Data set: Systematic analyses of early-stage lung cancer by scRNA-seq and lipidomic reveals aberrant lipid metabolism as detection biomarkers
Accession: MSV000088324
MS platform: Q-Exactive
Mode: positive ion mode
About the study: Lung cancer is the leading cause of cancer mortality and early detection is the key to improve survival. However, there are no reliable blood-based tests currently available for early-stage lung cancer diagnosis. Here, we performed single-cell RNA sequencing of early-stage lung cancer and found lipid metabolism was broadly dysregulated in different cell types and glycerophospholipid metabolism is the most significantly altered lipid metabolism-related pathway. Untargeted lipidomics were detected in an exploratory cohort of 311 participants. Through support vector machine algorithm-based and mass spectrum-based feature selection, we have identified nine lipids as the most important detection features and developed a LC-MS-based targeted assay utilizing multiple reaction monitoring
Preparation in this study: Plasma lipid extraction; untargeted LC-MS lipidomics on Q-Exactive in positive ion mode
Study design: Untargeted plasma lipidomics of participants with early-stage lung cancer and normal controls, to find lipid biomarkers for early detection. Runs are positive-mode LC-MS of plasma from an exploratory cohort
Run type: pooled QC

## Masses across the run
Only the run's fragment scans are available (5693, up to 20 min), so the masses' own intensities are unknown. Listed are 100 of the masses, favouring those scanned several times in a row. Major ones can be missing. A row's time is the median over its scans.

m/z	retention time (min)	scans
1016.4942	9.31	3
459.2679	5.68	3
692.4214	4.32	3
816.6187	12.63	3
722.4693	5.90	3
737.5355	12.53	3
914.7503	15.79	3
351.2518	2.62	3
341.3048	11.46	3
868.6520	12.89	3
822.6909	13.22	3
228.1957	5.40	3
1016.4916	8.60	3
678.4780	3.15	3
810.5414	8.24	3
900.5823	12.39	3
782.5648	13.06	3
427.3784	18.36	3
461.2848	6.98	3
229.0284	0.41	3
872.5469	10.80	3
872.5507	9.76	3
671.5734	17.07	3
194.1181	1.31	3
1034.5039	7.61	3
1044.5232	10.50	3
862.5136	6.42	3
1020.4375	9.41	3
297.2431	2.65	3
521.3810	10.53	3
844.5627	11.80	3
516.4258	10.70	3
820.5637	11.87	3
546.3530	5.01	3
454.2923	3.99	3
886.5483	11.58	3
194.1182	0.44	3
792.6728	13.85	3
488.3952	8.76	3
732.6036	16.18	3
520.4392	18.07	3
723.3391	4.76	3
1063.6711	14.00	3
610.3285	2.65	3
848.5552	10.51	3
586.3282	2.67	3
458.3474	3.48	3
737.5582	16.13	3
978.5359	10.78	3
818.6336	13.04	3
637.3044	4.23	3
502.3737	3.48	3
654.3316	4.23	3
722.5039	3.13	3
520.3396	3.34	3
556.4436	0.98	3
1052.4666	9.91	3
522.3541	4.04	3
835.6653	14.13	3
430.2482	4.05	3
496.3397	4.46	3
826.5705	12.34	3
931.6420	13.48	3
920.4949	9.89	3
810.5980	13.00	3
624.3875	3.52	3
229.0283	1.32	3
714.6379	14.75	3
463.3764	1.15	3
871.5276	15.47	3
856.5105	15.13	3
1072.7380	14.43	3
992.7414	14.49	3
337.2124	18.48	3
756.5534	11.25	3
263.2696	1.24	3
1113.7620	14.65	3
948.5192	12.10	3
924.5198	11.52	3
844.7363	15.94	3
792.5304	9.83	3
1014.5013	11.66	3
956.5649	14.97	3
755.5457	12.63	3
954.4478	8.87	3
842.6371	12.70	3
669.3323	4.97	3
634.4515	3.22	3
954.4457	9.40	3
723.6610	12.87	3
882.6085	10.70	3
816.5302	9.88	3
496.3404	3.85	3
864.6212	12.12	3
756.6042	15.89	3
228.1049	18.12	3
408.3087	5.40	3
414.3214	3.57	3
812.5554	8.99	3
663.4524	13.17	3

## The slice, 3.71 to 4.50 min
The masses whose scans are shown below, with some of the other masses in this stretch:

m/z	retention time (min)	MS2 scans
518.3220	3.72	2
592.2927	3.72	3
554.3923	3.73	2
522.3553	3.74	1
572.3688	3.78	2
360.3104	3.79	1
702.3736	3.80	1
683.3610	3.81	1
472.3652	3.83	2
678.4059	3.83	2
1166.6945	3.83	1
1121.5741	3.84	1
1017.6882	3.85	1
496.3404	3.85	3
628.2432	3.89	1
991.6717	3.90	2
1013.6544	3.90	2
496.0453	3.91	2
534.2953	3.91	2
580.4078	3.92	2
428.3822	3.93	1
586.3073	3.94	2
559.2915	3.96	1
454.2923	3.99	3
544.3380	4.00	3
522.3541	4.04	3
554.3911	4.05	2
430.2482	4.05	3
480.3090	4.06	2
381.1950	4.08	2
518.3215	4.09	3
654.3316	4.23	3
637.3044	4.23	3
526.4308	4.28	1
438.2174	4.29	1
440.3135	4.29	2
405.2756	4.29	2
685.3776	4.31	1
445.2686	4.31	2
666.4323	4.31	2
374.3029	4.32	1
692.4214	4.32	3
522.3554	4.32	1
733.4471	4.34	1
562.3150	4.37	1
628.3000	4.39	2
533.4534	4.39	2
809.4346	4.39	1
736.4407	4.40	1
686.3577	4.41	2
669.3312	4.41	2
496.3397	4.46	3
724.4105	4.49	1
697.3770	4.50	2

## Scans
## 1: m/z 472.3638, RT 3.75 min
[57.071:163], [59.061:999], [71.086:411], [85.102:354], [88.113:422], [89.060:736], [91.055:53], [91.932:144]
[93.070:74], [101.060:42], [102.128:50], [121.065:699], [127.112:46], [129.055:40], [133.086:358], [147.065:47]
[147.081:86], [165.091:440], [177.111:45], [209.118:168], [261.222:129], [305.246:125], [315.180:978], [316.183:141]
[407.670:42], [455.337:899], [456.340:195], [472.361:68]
Best ion formula, uncertain: C26H50NO6+.
Annotated peaks:
  57.071 C4H9+
  71.086 C5H11+
  85.102 C6H13+
  91.055 C7H7+
  93.070 C7H9+
  101.060 C5H9O2+
  121.065 C8H9O+
  127.112 C8H15O+
  129.055 C6H9O3+
  147.081 C10H11O+
  165.091 C10H13O2+
  209.118 C12H17O3+
  315.180 C16H27O6+
  455.337 C26H47O6+ (loss of NH3)
  472.361 C26H50NO6+ (precursor)

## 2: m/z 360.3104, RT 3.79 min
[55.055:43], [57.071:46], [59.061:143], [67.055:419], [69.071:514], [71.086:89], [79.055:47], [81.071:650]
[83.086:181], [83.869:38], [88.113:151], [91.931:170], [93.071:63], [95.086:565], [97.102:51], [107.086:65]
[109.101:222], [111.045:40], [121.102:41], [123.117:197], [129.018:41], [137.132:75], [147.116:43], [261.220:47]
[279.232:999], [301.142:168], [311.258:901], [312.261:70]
Best ion formula, uncertain: C20H42NO4+.
Annotated peaks:
  55.055 C4H7+
  57.071 C4H9+
  67.055 C5H7+
  69.071 C5H9+
  71.086 C5H11+
  79.055 C6H7+
  81.071 C6H9+
  83.086 C6H11+
  93.071 C7H9+
  95.086 C7H11+
  97.102 C7H13+
  107.086 C8H11+
  109.101 C8H13+
  121.102 C9H13+
  123.117 C9H15+
  137.132 C10H17+
  279.232 C18H31O2+
  311.258 C19H35O3+

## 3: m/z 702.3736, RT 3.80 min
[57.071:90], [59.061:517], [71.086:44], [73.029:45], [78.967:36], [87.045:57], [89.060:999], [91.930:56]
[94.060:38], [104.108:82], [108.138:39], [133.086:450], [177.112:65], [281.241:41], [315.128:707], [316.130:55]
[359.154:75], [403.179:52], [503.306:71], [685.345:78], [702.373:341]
Candidate ion formulas, none certain: C40H52N3O8+, score 0.15. Small ions: 104.108 C5H14NO+, 89.060 C4H9O2+, 87.045 C4H7O2+, 59.061 C2H7N2+, 57.071 C4H9+. Commonly read as 89.060 (polyethylene glycol unit), though other structures fit.

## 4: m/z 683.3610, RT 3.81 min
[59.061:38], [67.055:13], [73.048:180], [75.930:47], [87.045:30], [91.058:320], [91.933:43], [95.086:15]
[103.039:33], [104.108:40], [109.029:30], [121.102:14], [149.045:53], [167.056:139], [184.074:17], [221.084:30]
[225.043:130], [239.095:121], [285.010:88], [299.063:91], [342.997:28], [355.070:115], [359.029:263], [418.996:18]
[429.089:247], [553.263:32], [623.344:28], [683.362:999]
Likely siloxane background ion.

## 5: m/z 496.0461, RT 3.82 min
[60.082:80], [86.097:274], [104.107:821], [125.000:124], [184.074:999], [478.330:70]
Small ions: 104.107 C5H14NO+, 86.097 C5H12N+, 60.082 C3H10N+. Commonly read as 104.107 (choline), though other structures fit.

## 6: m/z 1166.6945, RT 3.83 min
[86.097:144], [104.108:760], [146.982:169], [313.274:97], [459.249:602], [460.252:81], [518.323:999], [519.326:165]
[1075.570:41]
Small ions: 104.108 C5H14NO+, 86.097 C5H12N+. Commonly read as 104.108 (choline), though other structures fit.

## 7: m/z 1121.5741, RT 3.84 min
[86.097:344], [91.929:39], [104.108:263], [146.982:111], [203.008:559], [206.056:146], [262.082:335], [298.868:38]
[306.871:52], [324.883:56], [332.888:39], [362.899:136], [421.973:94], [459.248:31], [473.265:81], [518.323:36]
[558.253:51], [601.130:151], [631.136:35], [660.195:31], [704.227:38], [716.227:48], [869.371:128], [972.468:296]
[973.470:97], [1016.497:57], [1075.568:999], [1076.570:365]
Small ions: 104.108 C5H14NO+, 86.097 C5H12N+. Commonly read as 104.108 (choline), though other structures fit.

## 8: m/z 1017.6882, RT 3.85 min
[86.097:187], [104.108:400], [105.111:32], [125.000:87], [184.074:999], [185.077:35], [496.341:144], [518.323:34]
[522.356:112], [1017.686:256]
Small ions: 104.108 C5H14NO+, 86.097 C5H12N+. Commonly read as 104.108 (choline), though other structures fit.

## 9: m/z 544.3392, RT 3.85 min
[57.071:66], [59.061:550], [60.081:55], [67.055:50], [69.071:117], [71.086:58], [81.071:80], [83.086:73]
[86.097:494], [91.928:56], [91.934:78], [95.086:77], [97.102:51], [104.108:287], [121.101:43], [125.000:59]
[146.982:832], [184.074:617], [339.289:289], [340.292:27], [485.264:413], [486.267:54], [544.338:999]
Ion formula C26H52NNaO7P+; adduct and structure open. Likely class: Glycerophospholipids.
Annotated peaks:
  57.071 C4H9+
  60.081 C3H10N+
  67.055 C5H7+
  69.071 C5H9+
  71.086 C5H11+
  81.071 C6H9+
  83.086 C6H11+
  86.097 C5H12N+
  95.086 C7H11+
  97.102 C7H13+
  104.108 C5H14NO+
  121.101 C9H13+
  146.982 C2H5NaO4P+
  485.264 C23H43NaO7P+ (loss of C3H9N)
  544.338 C26H52NNaO7P+ (precursor)

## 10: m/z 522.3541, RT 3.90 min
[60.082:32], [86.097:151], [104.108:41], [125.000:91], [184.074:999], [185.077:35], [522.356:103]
Level 3: LPC 18:1 | C26H52NO7P | [M+H]+.
Annotated peaks:
  86.097 C5H12N+
  104.108 C5H14NO+
  125.000 C2H6O4P+
  522.356 C26H53NO7P+ (precursor)

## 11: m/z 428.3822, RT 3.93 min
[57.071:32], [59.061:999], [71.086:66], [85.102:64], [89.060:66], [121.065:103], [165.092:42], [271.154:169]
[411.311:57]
Candidate ion formulas, none certain: C24H50N3O3+, score 0.09. Small ions: 89.060 C4H9O2+, 85.102 C6H13+, 71.086 C5H11+, 59.061 C2H7N2+.

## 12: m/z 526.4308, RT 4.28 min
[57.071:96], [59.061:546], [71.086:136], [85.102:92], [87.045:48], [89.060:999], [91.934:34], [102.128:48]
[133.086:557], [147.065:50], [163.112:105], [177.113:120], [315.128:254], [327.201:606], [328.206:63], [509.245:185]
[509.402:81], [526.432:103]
Ion C27H60NO8+, likely [M+NH4]+ of C27H56O8; structure open. Likely class: Organooxygen compounds.
Annotated peaks:
  57.071 C4H9+
  71.086 C5H11+
  85.102 C6H13+
  87.045 C4H7O2+
  147.065 C6H11O4+
  163.112 C11H15O+
  327.201 C14H31O8+
  526.432 C27H60NO8+ (precursor)
Structure candidates for C27H56O8 [M+NH4]+, most likely first:
  CCCCCCCCCCCCCOCCOCCOCCOCCOCCOCCOCCO: 14%
  CCCCCCCCCCCC(C)OCCOCCOCCOCCOCCOCCOCCO (in silico): 5%
  none of these: 81%

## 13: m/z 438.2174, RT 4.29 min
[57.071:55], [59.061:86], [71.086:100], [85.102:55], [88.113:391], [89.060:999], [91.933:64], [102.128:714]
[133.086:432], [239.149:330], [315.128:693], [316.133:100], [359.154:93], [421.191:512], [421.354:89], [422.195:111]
Ion formula C21H38Cl2NO4+; adduct and structure open.
Annotated peaks:
  57.071 C4H9+
  71.086 C5H11+
  85.102 C6H13+
  359.154 C19H29Cl2O2+
  421.191 C21H35Cl2O4+ (loss of NH3)

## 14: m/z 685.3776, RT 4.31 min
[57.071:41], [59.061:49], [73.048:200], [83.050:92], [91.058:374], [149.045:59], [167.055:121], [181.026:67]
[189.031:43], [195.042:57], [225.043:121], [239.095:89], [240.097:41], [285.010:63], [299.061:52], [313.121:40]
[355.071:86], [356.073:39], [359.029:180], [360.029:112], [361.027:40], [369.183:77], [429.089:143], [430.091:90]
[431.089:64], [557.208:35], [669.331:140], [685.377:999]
Likely siloxane background ion.

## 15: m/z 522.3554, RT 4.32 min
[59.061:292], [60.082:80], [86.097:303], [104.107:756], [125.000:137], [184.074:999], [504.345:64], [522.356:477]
Fragments are those of a lysophosphatidylcholine. Mass fits LPC 18:1, C26H52NO7P, as [M+H]+. The chain is known only by its carbons and double bonds.
Annotated peaks:
  60.082 C3H10N+
  86.097 C5H12N+
  104.107 C5H14NO+
  125.000 C2H6O4P+
  504.345 C26H51NO6P+ (loss of H2O)
  522.356 C26H53NO7P+ (precursor)

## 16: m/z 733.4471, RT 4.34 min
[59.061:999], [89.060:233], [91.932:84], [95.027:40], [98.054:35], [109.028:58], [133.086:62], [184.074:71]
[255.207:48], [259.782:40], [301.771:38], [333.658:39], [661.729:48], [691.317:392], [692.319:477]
Small ions: 89.060 C4H9O2+, 59.061 C2H7N2+. Commonly read as 89.060 (polyethylene glycol unit), though other structures fit.

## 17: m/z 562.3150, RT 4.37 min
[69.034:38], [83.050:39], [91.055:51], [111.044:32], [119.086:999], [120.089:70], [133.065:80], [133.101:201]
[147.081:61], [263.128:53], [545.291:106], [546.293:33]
Candidate ion formulas, none certain: C34H44NO6+, score 0.65; C29H44N3O8+, score 0.09. If C34H44NO6+: fragment formulas: 545.291 C34H41O6+, 263.128 C15H19O4+, 147.081 C10H11O+, 133.101 C10H13+, 133.065 C9H9O+, 119.086 C9H11+, 91.055 C7H7+. Neutral losses: NH3 to 545.291.

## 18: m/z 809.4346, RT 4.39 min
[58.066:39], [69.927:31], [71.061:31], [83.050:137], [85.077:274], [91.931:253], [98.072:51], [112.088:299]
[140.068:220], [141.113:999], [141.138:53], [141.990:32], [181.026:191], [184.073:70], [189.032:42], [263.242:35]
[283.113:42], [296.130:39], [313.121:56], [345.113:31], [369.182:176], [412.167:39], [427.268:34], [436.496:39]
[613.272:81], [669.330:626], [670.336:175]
Small ions: 141.113 C6H13N4+, 85.077 C4H9N2+, 83.050 C5H7O+.

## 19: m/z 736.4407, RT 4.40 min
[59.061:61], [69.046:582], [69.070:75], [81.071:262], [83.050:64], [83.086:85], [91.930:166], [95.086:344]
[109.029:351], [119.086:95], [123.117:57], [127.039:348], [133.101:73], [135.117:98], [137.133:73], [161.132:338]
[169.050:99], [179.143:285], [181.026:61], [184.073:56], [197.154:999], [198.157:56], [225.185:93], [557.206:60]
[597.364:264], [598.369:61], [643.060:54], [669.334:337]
Small ions: 161.132 C12H17+, 137.133 C10H17+, 135.117 C10H15+, 133.101 C10H13+, 123.117 C9H15+, 119.086 C9H11+, 109.029 C6H5O2+, 95.086 C7H11+, 83.086 C6H11+, 83.050 C5H7O+, 81.071 C6H9+, 69.070 C5H9+, 69.046 C3H5N2+, 59.061 C2H7N2+.

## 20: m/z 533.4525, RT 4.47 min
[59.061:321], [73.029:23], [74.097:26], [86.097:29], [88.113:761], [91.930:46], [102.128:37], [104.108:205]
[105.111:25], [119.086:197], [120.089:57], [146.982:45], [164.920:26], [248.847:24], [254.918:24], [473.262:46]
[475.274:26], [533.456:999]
Ion formula C32H62NaO4+; adduct and structure open. Another ion of the same compound would help confirm this. Some main peaks are unassigned, so the spectrum may be mixed.

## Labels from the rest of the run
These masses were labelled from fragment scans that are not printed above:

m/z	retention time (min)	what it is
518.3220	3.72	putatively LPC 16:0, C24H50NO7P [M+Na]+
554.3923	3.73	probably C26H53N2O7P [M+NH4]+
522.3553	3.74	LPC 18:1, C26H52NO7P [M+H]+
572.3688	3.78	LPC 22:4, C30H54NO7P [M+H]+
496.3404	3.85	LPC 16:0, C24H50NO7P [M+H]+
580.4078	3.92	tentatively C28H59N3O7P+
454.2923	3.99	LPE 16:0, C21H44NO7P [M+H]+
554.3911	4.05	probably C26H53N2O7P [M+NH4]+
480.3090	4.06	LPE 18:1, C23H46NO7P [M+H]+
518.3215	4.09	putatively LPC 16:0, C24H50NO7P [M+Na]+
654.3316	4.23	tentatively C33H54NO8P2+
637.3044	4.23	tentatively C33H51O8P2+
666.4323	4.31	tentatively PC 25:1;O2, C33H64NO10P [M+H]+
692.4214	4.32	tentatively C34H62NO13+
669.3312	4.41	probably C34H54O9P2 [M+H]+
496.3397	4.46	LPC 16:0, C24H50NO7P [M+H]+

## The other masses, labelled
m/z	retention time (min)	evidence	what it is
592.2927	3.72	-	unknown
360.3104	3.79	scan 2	tentatively C20H42NO4+
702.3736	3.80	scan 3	unknown
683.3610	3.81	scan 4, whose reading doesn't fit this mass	unknown
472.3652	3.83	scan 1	tentatively C26H50NO6+
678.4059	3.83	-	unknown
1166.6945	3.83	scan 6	unknown
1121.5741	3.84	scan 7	unknown
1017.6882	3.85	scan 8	unknown
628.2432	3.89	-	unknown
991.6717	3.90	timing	probably [2M+H]+ of the molecule that gives 496.3404 (LPC 16:0)
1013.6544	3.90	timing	probably [2M+Na]+ of the molecule that gives 496.3404 (LPC 16:0)
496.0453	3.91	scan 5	unknown
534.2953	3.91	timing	probably [M+K]+ of the molecule that gives 496.3404 (LPC 16:0)
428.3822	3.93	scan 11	unknown
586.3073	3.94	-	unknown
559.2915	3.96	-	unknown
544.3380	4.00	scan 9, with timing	probably [M+Na]+ of the molecule that gives 522.3541 (LPC 18:1)
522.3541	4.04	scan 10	LPC 18:1, C26H52NO7P [M+H]+
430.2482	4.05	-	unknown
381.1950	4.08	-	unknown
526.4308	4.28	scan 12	probably C27H56O8 [M+NH4]+
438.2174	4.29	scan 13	C21H38Cl2NO4+
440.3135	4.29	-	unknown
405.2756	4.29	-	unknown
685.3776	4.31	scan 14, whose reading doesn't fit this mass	unknown
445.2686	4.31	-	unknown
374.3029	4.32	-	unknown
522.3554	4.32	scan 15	LPC 18:1, C26H52NO7P [M+H]+
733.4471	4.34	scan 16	unknown
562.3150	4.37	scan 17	unknown
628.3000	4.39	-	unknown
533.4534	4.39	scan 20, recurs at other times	probably C32H62NaO4+ (the spectrum may be mixed) (perhaps background, or a peak's tail)
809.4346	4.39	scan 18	unknown
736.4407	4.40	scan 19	unknown
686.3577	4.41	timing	probably [M+NH4]+ of the molecule that gives 669.3312 (C34H54O9P2)
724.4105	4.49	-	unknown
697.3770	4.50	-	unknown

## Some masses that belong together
- At 3.85 min, 4 masses probably come from one molecule, LPC 16:0 (C24H50NO7P): 496.3404 [M+H]+, 534.2953 [M+K]+, 991.6717 [2M+H]+ and 1013.6544 [2M+Na]+.
- At 4.04 min, 2 masses probably come from one molecule, LPC 18:1 (C26H52NO7P): 522.3541 [M+H]+ and 544.3380 [M+Na]+.
- At 4.41 min, 2 masses probably come from one molecule, C34H54O9P2: 669.3312 [M+H]+ and 686.3577 [M+NH4]+.